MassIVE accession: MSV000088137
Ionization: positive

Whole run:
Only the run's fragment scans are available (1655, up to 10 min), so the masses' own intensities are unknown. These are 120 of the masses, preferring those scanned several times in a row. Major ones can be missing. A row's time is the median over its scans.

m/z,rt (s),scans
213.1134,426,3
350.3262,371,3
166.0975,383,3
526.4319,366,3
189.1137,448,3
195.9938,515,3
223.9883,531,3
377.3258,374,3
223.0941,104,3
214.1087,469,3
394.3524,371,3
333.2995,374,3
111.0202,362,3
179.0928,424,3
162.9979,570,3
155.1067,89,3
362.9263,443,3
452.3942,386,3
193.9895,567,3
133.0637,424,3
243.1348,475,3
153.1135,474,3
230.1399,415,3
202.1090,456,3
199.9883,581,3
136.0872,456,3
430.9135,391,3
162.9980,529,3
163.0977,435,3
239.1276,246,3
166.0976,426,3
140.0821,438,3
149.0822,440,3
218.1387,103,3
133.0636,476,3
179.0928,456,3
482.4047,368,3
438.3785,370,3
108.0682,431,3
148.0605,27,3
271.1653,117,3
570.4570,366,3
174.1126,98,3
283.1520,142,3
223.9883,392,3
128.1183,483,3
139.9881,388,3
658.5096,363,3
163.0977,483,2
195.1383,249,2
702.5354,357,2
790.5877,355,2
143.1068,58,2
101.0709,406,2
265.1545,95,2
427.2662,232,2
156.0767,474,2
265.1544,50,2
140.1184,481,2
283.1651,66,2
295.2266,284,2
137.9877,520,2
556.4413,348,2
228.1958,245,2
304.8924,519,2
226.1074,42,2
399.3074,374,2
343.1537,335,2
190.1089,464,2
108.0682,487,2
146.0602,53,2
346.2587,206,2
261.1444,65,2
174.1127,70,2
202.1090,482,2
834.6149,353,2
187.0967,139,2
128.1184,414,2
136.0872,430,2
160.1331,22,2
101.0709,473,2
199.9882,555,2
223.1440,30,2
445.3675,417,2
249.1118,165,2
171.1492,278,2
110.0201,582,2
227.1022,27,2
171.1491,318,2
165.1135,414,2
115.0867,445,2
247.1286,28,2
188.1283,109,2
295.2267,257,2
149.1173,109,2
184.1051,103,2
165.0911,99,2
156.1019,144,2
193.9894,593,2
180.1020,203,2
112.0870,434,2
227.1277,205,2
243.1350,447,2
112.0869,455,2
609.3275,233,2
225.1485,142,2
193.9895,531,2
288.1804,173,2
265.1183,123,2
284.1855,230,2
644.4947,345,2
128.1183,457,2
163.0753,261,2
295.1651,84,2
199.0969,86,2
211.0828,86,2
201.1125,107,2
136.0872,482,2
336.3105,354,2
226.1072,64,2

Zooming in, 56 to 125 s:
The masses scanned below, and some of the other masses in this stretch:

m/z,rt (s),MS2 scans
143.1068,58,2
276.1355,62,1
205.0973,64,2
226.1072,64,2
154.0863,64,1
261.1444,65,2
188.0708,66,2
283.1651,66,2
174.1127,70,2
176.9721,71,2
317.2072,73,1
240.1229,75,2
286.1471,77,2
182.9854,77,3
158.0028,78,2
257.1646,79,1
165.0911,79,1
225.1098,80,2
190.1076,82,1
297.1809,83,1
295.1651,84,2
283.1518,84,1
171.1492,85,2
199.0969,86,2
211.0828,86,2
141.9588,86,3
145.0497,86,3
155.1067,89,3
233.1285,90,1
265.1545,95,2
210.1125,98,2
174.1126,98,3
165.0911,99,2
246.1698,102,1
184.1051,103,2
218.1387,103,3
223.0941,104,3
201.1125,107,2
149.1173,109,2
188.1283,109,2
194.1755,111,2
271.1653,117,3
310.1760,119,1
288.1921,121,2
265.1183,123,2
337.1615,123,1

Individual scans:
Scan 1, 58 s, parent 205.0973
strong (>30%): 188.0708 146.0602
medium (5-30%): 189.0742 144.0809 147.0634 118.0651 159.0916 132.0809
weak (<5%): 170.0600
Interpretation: [M+H]+, C11H12N2O2, NC(Cc1c[nH]c2ccccc12)C(=O)O, Tryptophan [level 2] Could also be O=C(O)CNCc1c[nH]c2ccccc12. (Indoles and derivatives).
Peak formulas, by exact mass:
m/z 188.0708 C11H10NO2+
m/z 170.0600 C11H8NO+
m/z 159.0916 C10H11N2+
m/z 146.0602 C9H8NO+
m/z 144.0809 C10H10N+
m/z 132.0809 C9H10N+
m/z 118.0651 C8H8N+

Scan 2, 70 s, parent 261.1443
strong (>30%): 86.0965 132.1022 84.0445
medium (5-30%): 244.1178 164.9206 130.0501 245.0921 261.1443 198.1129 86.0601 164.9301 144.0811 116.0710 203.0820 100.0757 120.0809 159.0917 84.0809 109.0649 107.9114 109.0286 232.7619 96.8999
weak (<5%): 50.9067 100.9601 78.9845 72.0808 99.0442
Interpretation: [M+H]+ of C11H20N2O5; a weak lead is gamma-Glutamylleucine, CC(C)CC(NC(=O)CCC(N)C(=O)O)C(=O)O or something close to it. Likely class: Carboxylic acids and derivatives.
Peak formulas, by exact mass:
m/z 261.1443 C11H21N2O5+ precursor
m/z 244.1178 C11H18NO5+
m/z 198.1129 C10H16NO3+
m/z 159.0917 C10H11N2+
m/z 144.0811 C10H10N+
m/z 132.1022 C6H14NO2+
m/z 130.0501 C5H8NO3+
m/z 120.0809 C8H10N+
m/z 116.0710 C5H10NO2+
m/z 109.0649 C7H9O+
m/z 109.0286 C6H5O2+
m/z 100.0757 C5H10NO+
m/z 99.0442 C5H7O2+
m/z 86.0965 C5H12N+
m/z 86.0601 C4H8NO+
m/z 84.0809 C5H10N+
m/z 84.0445 C4H6NO+
m/z 72.0808 C4H10N+

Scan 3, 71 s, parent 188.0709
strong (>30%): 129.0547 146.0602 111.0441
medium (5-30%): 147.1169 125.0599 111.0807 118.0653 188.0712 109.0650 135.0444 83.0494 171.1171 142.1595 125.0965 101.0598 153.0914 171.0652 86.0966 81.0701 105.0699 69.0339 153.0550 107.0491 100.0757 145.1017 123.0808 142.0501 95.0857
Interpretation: This mass peaks at the same time as that of scan 1, and the two masses fit one molecule, C11H12N2O2, as [M+H]+ there and [M+H-NH3]+ here. That would make the ion C11H10NO2+.

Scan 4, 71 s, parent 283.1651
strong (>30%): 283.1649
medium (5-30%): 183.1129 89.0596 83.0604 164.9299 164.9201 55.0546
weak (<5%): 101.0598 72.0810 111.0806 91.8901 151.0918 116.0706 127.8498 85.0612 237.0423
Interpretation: Ion C14H23N2O4+, likely [M+H]+ of C14H22N2O4; structure open. This scan alone may not settle the call.
Peak formulas, by exact mass:
m/z 283.1649 C14H23N2O4+ precursor
m/z 183.1129 C9H15N2O2+
m/z 116.0706 C5H10NO2+
m/z 111.0806 C7H11O+
m/z 101.0598 C5H9O2+
m/z 83.0604 C4H7N2+
m/z 72.0810 C4H10N+
m/z 55.0546 C4H7+

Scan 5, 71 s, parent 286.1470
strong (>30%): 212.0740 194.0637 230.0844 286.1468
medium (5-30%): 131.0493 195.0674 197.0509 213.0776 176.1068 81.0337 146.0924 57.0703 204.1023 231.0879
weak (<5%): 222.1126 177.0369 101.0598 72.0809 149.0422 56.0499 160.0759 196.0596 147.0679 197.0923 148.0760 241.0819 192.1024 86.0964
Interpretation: Ion C14H24NO3S+, likely [M+H]+ of C14H23NO3S; structure open.
Peak formulas, by exact mass:
m/z 286.1468 C14H24NO3S+ precursor
m/z 230.0844 C10H16NO3S+
m/z 222.1126 C12H16NO3+
m/z 212.0740 C10H14NO2S+
m/z 204.1023 C12H14NO2+
m/z 197.0509 C9H11NO2S+•
m/z 176.1068 C11H14NO+
m/z 131.0493 C9H7O+
m/z 81.0337 C5H5O+
m/z 57.0703 C4H9+

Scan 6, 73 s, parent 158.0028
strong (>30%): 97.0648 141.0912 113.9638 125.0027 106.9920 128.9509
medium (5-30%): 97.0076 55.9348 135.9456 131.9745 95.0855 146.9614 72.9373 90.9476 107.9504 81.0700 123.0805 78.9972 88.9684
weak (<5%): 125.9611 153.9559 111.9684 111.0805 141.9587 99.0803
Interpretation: Likely iron adduct ion: FeC5H10O2+.

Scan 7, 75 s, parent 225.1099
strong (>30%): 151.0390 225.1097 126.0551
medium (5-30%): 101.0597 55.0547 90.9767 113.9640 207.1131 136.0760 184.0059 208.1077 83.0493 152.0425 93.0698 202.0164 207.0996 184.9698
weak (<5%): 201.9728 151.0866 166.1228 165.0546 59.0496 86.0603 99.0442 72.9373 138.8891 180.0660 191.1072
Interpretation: Best ion formula, uncertain: C10H18NaO4+. This scan alone may not settle the call. Much of the strong signal is not assigned to this ion.

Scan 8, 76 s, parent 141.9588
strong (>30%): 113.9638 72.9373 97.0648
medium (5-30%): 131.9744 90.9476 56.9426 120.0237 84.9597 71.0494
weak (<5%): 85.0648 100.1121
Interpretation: Likely iron adduct ion: FeC3H4NO2+.

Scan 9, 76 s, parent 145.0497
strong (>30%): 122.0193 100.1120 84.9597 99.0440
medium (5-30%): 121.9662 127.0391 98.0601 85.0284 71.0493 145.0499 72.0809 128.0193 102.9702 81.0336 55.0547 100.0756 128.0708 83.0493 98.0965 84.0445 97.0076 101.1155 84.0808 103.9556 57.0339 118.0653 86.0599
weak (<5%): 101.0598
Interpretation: Composition C6H9O4+; not identified further. Much of the strong signal is not assigned to this ion.

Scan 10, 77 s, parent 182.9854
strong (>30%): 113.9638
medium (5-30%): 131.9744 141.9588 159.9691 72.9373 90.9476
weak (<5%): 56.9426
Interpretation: Reads as inorganic or metal-containing ion.

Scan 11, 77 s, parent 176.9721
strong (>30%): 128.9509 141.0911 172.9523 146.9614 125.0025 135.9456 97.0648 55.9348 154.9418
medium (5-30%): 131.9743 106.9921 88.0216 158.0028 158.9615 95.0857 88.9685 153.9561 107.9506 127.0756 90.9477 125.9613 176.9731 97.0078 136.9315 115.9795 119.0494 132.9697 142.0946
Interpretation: Reads as inorganic or metal-containing ion.

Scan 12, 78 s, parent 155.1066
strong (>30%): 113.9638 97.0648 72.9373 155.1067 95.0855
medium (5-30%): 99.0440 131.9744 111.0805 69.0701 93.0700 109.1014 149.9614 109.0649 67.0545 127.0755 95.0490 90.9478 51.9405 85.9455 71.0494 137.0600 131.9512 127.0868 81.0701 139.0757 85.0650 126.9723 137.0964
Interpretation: Ion C9H15O2+, likely [M+H]+ of C9H14O2; structure open.
Peak formulas, by exact mass:
m/z 155.1067 C9H15O2+ precursor
m/z 139.0757 C8H11O2+
m/z 137.0964 C9H13O+
m/z 127.0755 C7H11O2+
m/z 111.0805 C7H11O+
m/z 109.1014 C8H13+
m/z 109.0649 C7H9O+
m/z 99.0440 C5H7O2+
m/z 97.0648 C6H9O+
m/z 95.0855 C7H11+
m/z 95.0490 C6H7O+
m/z 93.0700 C7H9+
m/z 85.0650 C5H9O+
m/z 81.0701 C6H9+
m/z 71.0494 C4H7O+
m/z 69.0701 C5H9+
m/z 67.0545 C5H7+

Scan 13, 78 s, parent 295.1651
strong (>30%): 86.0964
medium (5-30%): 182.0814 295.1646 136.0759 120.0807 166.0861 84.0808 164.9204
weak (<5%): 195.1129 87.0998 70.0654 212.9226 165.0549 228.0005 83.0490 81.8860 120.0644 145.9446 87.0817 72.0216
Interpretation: [M+H]+ of C15H22N2O4; a weak lead is H-Leu-Tyr-OH, CC(C)CC(N)C(=O)NC(Cc1ccc(O)cc1)C(=O)O or something close to it. Likely class: Carboxylic acids and derivatives.
Peak formulas, by exact mass:
m/z 295.1646 C15H23N2O4+ precursor
m/z 195.1129 C10H15N2O2+
m/z 182.0814 C9H12NO3+
m/z 166.0861 C9H12NO2+
m/z 136.0759 C8H10NO+
m/z 120.0807 C8H10N+
m/z 86.0964 C5H12N+
m/z 84.0808 C5H10N+
m/z 70.0654 C4H8N+

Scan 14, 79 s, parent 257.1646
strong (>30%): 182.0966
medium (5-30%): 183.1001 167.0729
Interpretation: Tentatively N-methyl-2-(1-phenyl-1-pyridin-2-ylethoxy)ethanamine, CNCCOC(C)(c1ccccc1)c1ccccn1 (C16H20N2O, [M+H]+).
Chance of each structure for C16H20N2O [M+H]+:
N-methyl-2-(1-phenyl-1-pyridin-2-ylethoxy)ethanamine, CNCCOC(C)(c1ccccc1)c1ccccn1 0.51
CC(OCCCN)(c1ccccc1)c1ccccn1 (in silico) 0.03
not listed 0.46
Peak formulas, by exact mass:
m/z 182.0966 C13H12N+
m/z 167.0729 C12H9N+•

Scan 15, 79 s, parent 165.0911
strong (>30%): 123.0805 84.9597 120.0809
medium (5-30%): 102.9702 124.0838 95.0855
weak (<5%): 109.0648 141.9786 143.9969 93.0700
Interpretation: Precursor loses C2H2O to 123.0805. By mass alone: 123.0805 C8H11O+, 120.0809 C8H10N+, 95.0855 C7H11+. Commonly read as 120.0809 (phenylalanine immonium), though other structures fit.

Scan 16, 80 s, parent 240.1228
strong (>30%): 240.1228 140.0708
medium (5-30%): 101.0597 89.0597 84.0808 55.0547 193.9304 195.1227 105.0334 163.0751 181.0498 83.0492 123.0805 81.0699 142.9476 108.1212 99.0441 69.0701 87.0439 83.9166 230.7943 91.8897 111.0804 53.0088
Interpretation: Best ion formula, uncertain: C12H18NO4+.
Peak formulas, by exact mass:
m/z 240.1228 C12H18NO4+ precursor
m/z 181.0498 C9H9O4+
m/z 163.0751 C10H11O2+
m/z 140.0708 C7H10NO2+
m/z 123.0805 C8H11O+
m/z 111.0804 C7H11O+
m/z 105.0334 C7H5O+
m/z 101.0597 C5H9O2+
m/z 99.0441 C5H7O2+
m/z 89.0597 C4H9O2+
m/z 87.0439 C4H7O2+
m/z 84.0808 C5H10N+
m/z 83.0492 C5H7O+
m/z 81.0699 C6H9+
m/z 69.0701 C5H9+
m/z 55.0547 C4H7+

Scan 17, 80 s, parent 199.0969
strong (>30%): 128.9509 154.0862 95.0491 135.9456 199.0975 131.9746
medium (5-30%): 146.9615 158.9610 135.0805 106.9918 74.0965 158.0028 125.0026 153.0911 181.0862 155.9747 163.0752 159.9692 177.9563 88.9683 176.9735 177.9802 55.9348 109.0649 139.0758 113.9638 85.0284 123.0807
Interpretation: Best ion formula, uncertain: C10H15O4+. This scan alone may not settle the call. Much of the strong signal is not assigned to this ion.

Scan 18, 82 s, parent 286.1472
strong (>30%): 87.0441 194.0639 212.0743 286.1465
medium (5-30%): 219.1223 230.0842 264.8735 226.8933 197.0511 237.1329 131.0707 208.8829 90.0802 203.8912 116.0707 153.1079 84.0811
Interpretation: Ion C14H24NO3S+, likely [M+H]+ of C14H23NO3S; structure open. This scan alone may not settle the call.
Peak formulas, by exact mass:
m/z 286.1465 C14H24NO3S+ precursor
m/z 230.0842 C10H16NO3S+
m/z 212.0743 C10H14NO2S+
m/z 197.0511 C9H11NO2S+•
m/z 131.0707 C6H11O3+
m/z 116.0707 C5H10NO2+
m/z 87.0441 C4H7O2+
m/z 84.0811 C5H10N+

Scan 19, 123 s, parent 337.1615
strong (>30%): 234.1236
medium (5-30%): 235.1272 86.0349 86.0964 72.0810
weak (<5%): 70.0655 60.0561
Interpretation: Best ion formula, uncertain: C14H21N6O4+. Another ion of the same compound would help confirm this.
Peak formulas, by exact mass:
m/z 234.1236 C12H16N3O2+
m/z 86.0964 C5H12N+
m/z 72.0810 C4H10N+

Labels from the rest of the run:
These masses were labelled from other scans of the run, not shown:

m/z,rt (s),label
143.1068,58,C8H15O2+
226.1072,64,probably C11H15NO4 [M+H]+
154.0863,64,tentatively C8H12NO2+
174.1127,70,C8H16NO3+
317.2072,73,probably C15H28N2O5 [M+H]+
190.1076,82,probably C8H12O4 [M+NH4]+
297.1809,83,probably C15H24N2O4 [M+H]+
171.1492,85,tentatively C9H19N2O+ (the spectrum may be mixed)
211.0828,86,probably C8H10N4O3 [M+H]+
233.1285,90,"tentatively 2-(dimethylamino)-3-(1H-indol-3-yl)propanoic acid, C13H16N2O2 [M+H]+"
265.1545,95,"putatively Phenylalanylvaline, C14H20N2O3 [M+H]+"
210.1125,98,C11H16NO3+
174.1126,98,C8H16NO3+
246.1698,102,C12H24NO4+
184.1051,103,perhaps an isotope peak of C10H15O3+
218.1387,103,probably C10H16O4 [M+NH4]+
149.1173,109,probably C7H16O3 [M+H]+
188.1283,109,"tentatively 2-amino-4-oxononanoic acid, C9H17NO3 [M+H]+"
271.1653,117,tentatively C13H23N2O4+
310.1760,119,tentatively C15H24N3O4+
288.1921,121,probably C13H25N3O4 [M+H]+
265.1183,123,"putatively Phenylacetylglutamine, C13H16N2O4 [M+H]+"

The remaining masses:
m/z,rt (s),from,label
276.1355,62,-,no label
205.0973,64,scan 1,"putatively Tryptophan or an isomer, C11H12N2O2 [M+H]+"
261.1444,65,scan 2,"tentatively gamma-Glutamylleucine or an isomer, C11H20N2O5 [M+H]+"
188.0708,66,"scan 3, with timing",probably [M+H-NH3]+ of the molecule that gives 205.0973 (putatively Tryptophan or an isomer)
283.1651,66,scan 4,probably C14H22N2O4 [M+H]+
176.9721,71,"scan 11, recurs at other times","probably an inorganic or metal-containing ion (perhaps background, or a peak's tail)"
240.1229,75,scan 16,tentatively C12H18NO4+
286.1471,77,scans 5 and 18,probably C14H23NO3S [M+H]+
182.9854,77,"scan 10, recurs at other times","probably an inorganic or metal-containing ion (perhaps background, or a peak's tail)"
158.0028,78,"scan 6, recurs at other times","probably an iron adduct ion (perhaps background, or a peak's tail)"
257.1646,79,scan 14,"tentatively N-methyl-2-(1-phenyl-1-pyridin-2-ylethoxy)ethanamine, C16H20N2O [M+H]+"
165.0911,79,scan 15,no label
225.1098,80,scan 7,tentatively C10H18NaO4+ (the spectrum may be mixed)
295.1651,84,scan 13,"tentatively H-Leu-Tyr-OH or an isomer, C15H22N2O4 [M+H]+"
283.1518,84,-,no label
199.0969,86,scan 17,tentatively C10H15O4+ (the spectrum may be mixed)
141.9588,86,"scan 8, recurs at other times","probably an iron adduct ion (perhaps background, or a peak's tail)"
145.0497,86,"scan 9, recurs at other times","probably C6H9O4+ (the spectrum may be mixed) (perhaps background, or a peak's tail)"
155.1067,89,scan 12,probably C9H14O2 [M+H]+
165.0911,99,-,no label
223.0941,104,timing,probably [M+Na]+ of the molecule that gives 218.1387 (C10H16O4)
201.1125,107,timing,probably [M+H]+ of the molecule that gives 218.1387 (C10H16O4)
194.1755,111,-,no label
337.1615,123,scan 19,tentatively C14H21N6O4+

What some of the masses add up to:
- At 64 s, 2 masses probably come from one molecule, putatively Tryptophan or an isomer (C11H12N2O2): 205.0973 [M+H]+ and 188.0708 [M+H-NH3]+.
- At 103 s, 3 masses probably come from one molecule, C10H16O4: 218.1387 [M+NH4]+, 201.1125 [M+H]+ and 223.0941 [M+Na]+.